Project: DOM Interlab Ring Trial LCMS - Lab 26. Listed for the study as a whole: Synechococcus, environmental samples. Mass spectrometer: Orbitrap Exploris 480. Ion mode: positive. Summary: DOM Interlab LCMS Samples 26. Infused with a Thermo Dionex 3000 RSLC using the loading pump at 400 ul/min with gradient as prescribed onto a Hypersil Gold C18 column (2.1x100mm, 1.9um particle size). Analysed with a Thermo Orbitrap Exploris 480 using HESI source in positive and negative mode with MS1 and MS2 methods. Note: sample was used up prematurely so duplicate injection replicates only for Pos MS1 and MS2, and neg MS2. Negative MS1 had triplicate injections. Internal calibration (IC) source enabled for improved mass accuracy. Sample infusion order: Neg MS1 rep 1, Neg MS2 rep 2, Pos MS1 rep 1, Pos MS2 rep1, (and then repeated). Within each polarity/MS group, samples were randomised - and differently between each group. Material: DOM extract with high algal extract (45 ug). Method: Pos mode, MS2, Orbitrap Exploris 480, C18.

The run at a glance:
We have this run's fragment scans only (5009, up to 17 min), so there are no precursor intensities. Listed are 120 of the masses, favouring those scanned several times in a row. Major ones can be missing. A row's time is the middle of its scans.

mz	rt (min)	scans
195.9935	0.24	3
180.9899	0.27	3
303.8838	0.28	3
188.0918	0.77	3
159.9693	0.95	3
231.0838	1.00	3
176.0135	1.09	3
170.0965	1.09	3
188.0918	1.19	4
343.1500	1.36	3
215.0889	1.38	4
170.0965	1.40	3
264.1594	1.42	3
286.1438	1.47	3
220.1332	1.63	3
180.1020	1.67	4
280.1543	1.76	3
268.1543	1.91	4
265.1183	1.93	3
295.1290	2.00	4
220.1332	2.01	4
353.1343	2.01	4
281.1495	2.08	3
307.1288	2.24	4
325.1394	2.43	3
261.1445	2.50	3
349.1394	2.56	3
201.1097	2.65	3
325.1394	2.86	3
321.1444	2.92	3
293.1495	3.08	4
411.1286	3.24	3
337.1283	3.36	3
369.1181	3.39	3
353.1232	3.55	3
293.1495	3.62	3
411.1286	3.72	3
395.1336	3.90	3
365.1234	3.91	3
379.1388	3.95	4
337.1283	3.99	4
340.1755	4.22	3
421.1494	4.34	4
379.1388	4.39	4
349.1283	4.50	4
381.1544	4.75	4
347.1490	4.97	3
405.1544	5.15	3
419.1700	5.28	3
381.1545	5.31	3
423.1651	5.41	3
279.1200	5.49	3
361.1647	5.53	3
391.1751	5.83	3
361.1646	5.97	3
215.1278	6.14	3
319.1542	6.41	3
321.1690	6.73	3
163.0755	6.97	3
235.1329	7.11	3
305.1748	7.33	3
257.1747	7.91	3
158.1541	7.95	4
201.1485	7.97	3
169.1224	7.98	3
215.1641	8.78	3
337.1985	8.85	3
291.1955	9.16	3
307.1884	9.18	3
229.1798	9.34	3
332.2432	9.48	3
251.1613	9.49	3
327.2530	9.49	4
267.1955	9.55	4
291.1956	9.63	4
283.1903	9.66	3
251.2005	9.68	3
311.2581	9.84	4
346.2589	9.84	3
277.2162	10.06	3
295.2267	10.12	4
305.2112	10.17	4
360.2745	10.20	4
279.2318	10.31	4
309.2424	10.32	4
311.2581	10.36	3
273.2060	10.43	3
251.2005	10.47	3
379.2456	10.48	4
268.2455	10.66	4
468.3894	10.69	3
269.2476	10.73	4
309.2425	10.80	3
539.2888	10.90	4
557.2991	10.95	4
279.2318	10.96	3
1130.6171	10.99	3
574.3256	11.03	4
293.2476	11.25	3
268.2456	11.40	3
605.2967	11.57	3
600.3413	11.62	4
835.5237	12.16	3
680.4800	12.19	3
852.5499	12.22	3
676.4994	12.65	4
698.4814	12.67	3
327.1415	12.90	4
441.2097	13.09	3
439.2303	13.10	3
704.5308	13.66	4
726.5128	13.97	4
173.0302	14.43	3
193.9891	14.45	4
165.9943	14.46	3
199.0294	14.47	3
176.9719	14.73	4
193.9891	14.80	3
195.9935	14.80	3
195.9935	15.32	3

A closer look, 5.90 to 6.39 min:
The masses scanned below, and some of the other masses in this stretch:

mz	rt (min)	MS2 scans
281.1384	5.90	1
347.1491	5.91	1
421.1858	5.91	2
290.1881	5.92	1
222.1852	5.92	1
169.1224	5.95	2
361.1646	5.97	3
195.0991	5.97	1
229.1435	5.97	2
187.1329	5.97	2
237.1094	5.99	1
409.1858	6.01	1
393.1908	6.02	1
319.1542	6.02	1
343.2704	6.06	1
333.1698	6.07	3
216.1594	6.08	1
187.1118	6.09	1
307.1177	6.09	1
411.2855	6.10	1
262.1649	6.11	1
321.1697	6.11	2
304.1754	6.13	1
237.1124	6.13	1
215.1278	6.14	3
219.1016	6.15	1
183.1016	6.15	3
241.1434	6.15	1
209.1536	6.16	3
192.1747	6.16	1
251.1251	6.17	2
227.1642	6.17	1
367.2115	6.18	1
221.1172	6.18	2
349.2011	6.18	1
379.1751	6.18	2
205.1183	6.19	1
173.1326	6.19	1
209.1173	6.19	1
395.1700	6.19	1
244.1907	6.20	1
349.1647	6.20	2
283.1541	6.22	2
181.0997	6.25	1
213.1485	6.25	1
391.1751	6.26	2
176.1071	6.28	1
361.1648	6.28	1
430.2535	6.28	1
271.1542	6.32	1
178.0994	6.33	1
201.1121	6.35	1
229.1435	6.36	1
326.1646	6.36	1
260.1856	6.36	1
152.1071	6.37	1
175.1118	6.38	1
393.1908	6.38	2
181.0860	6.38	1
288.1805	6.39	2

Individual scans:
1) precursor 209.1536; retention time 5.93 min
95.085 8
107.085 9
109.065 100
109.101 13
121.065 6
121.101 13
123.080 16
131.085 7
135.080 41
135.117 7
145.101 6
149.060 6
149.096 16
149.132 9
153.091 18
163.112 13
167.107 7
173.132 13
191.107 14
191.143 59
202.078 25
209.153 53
Composition C13H21O2+; not identified further. (p = 1.00)

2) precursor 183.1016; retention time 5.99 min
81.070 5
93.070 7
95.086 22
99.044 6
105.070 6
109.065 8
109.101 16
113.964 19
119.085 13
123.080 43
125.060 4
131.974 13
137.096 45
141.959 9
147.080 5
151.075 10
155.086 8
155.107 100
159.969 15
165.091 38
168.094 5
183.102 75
Composition C10H15O3+; not identified further. (p = 1.00)

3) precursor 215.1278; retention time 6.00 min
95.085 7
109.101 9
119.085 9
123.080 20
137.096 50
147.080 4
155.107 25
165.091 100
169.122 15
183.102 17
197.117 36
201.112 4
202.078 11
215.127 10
Composition C11H19O4+; not identified further. (p = 1.00)

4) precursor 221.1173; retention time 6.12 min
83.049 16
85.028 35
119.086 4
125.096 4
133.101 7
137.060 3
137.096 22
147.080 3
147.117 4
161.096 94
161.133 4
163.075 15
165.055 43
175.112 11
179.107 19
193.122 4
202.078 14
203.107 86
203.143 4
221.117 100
Composition C13H17O3+; not identified further. (p = 1.00)

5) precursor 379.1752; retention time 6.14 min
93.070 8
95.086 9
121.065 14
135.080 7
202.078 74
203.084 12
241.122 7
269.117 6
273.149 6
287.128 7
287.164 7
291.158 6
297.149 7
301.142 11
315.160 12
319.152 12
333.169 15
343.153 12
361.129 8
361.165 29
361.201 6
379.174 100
Likely formula C20H26O7 ([M+H]+, ion C20H27O7+). (p = 0.88)

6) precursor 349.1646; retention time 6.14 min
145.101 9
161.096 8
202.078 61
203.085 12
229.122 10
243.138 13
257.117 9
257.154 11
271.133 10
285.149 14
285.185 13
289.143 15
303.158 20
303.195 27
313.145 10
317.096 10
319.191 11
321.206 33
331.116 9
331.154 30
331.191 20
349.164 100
Composition C19H25O6+; not identified further. (p = 1.00)

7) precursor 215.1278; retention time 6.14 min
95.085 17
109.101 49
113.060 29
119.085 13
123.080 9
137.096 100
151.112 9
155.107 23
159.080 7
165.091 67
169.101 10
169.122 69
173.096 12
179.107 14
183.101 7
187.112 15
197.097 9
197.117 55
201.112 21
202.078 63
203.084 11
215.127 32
Likely formula C11H18O4 ([M+H]+, ion C11H19O4+). (p = 0.95)

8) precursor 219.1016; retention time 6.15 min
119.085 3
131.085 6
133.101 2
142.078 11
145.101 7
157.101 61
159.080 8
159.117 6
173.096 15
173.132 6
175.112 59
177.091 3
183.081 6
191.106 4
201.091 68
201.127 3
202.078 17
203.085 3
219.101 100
Composition C13H15O3+; not identified further. (p = 1.00)

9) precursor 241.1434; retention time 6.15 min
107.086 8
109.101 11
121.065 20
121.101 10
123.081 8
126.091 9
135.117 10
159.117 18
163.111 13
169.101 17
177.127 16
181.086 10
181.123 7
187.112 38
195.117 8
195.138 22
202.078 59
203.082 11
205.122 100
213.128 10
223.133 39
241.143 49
Composition C13H21O4+; not identified further. (p = 1.00)

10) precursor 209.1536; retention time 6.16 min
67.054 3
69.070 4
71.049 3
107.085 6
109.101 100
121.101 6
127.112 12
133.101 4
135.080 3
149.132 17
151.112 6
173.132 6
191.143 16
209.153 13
Composition C13H21O2+; not identified further. (p = 1.00)

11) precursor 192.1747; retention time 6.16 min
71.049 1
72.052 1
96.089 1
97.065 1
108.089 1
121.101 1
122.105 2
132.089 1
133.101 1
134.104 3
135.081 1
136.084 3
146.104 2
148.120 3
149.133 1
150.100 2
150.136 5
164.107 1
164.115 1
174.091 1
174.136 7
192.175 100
Precursor loses C3H9N to 133.101. Low-mass fragments fit 149.133 C11H17+, 133.101 C10H13+.

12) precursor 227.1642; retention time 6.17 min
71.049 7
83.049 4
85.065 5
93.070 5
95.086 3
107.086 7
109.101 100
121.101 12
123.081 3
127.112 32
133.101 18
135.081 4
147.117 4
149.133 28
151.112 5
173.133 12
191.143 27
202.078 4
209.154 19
Likely formula C13H22O3 ([M+H]+, ion C13H23O3+). (p = 0.92)

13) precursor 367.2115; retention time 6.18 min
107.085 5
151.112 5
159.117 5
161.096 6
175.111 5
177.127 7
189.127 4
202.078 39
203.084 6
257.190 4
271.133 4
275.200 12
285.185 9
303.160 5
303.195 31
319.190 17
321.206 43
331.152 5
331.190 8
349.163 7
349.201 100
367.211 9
Precursor loses H2O to 349.201, CH2O2 to 321.206, CH2O2 + H2O to 303.195. Likely formula C20H30O6 ([M+H]+, ion C20H31O6+). (p = 0.87)

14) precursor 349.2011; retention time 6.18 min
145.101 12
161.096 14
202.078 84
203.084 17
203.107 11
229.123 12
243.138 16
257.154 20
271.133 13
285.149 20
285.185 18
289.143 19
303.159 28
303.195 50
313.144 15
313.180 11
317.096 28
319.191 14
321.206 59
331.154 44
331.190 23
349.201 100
Appears at about the same time as scan 13, and the two masses fit one molecule, C20H30O6, as [M+H]+ there and [M+H-H2O]+ here. The ion is then C20H29O5+.

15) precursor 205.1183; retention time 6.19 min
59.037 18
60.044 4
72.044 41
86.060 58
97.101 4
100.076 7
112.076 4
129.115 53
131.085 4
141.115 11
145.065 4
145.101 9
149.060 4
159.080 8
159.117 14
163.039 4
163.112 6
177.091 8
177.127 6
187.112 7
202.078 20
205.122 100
Low-mass fragments fit 112.076 C6H10NO+, 100.076 C5H10NO+, 86.060 C4H8NO+, 72.044 C3H6NO+, 60.044 C2H6NO+. Candidate ion formulas, none certain: C8H17N2O4+ 0.38.

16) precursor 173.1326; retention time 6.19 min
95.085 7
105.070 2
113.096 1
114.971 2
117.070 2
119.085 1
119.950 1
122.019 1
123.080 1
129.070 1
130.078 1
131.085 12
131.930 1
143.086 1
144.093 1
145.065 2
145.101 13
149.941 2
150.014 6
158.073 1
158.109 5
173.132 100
Composition C13H17+; not identified further. (p = 1.00).
Possible structures (probability):
  4,6,7-trimethyl-1,2,3,4-tetrahydronaphthalen-1-ol, Cc1cc2c(cc1C)C(O)CCC2C as [M+H-H2O]+ (5%)
  2,2,4,7-tetramethyl-1,3-dihydroinden-1-ol, Cc1ccc(C)c2c1CC(C)(C)C2O as [M+H-H2O]+ (4%)
  1,1,6-Trimethyl-1,2-dihydronaphthalene, Cc1ccc2c(c1)C=CCC2(C)C as [M+H]+ (3%)
  not listed (88%)

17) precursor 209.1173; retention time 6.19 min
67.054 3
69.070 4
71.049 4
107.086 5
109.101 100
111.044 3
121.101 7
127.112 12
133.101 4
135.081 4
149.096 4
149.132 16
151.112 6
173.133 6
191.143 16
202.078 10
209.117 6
Composition C12H17O3+; not identified further. (p = 1.00)

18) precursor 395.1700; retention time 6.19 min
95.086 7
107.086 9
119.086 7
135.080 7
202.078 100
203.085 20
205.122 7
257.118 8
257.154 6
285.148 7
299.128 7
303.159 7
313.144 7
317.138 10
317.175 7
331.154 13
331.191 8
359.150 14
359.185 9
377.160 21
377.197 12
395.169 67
Likely formula C20H26O8 ([M+H]+, ion C20H27O8+). (p = 0.89)

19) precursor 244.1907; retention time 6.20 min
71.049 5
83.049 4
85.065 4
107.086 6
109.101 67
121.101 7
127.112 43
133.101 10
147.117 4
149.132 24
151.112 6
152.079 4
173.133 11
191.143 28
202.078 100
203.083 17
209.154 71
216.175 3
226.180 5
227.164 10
Elutes with scan 12, and the two masses fit one molecule, C13H22O3, as [M+H]+ there and [M+NH4]+ here. So this ion is probably C13H26NO3+.

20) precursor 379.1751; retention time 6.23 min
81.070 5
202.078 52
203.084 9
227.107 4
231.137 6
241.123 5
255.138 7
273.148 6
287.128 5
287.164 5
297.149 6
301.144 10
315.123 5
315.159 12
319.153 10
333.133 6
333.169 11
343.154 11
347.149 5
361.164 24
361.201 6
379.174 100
Likely formula C20H26O7 ([M+H]+, ion C20H27O7+). (p = 0.83)

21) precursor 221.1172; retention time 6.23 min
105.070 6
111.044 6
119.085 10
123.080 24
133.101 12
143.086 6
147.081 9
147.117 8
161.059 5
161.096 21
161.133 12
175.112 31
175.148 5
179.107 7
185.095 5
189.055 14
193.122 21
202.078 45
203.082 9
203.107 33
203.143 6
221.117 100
Precursor loses H2O to 203.107, CO to 193.122, CH2O2 to 175.112, C2H4O2 to 161.096. Composition C13H17O3+; not identified further. (p = 1.00)

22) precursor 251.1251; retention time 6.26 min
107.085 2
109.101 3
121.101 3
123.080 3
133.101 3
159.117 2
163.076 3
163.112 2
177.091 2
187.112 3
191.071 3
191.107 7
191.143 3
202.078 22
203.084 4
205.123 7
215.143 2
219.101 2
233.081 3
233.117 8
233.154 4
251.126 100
Composition C12H20NaO4+; not identified further. Another ion of the same compound would help confirm this.

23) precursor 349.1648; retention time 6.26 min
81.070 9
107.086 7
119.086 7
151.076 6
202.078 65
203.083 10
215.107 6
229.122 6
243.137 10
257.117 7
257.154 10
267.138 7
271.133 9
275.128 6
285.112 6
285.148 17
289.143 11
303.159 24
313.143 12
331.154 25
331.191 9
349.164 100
Composition C19H25O6+; not identified further. (p = 1.00)

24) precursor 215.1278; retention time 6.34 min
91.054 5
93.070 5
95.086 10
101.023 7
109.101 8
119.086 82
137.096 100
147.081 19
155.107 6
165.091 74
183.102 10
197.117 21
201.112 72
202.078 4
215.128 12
Likely formula C11H18O4 ([M+H]+, ion C11H19O4+). (p = 0.99).
Possible structures for C11H18O4 [M+H]+ (probability):
  3-cyclohexyl-4-methoxy-4-oxobutanoic acid, COC(=O)C(CC(=O)O)C1CCCCC1 (8%)
  2-(cyclohexylmethyl)-3-methoxy-3-oxopropanoic acid, COC(=O)C(CC1CCCCC1)C(=O)O (4%)
  not listed (88%)

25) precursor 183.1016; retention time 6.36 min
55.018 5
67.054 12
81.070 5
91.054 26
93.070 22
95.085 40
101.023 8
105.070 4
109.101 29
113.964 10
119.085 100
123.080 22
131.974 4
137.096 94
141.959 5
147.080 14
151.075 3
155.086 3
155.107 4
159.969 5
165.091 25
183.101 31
Composition C10H15O3+; not identified further. (p = 1.00)

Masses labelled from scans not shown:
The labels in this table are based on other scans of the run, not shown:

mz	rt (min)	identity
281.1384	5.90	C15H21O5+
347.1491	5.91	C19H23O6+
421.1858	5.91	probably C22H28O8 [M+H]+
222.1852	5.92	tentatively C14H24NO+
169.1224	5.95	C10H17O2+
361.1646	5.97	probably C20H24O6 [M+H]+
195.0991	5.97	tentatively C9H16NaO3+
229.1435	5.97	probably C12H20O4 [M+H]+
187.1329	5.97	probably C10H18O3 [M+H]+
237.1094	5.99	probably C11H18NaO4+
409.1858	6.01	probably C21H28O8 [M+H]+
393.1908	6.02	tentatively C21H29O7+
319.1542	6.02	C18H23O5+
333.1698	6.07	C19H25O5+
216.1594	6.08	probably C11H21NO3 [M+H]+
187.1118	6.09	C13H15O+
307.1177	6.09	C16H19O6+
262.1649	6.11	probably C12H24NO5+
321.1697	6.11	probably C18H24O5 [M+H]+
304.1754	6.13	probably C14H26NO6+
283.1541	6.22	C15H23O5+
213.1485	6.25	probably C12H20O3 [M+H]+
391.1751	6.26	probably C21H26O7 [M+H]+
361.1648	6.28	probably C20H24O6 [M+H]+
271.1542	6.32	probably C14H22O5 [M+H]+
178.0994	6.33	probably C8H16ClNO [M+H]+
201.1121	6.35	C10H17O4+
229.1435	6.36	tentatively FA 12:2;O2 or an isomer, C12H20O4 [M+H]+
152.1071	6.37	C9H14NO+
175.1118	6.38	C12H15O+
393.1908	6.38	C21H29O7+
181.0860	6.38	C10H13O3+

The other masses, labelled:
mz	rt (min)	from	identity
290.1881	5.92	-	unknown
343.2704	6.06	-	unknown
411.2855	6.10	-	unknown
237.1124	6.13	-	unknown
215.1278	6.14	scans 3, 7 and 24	probably C11H18O4 [M+H]+
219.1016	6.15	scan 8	C13H15O3+
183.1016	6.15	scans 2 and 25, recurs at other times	C10H15O3+ (perhaps background, or a peak's tail)
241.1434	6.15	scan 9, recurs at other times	C13H21O4+ (perhaps background, or a peak's tail)
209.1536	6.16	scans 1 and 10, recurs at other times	C13H21O2+ (perhaps background, or a peak's tail)
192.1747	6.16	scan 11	unknown
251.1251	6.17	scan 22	probably C12H20NaO4+
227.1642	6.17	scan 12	probably C13H22O3 [M+H]+
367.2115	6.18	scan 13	probably C20H30O6 [M+H]+
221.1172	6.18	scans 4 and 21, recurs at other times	C13H17O3+ (perhaps background, or a peak's tail)
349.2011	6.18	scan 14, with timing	probably [M+H-H2O]+ of the molecule that gives 367.2115 (C20H30O6)
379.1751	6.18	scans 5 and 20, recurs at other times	probably C20H26O7 [M+H]+ (perhaps background, or a peak's tail)
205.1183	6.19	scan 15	unknown
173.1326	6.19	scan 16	C13H17+
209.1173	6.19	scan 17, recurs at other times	C12H17O3+ (perhaps background, or a peak's tail)
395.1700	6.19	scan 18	probably C20H26O8 [M+H]+
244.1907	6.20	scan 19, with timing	probably [M+NH4]+ of the molecule that gives 227.1642 (C13H22O3)
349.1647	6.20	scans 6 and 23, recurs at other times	C19H25O6+ (perhaps background, or a peak's tail)
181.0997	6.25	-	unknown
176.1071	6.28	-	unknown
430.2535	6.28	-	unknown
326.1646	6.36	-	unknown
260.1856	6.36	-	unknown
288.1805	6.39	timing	probably [M+NH4]+ of the molecule that gives 271.1542 (C14H22O5)

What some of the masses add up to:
- At 6.17 min, 2 masses probably come from one molecule, C13H22O3: 227.1642 [M+H]+ and 244.1907 [M+NH4]+.
- At 6.18 min, 2 masses probably come from one molecule, C20H30O6: 367.2115 [M+H]+ and 349.2011 [M+H-H2O]+.
- At 6.32 min, 2 masses probably come from one molecule, C14H22O5: 271.1542 [M+H]+ and 288.1805 [M+NH4]+.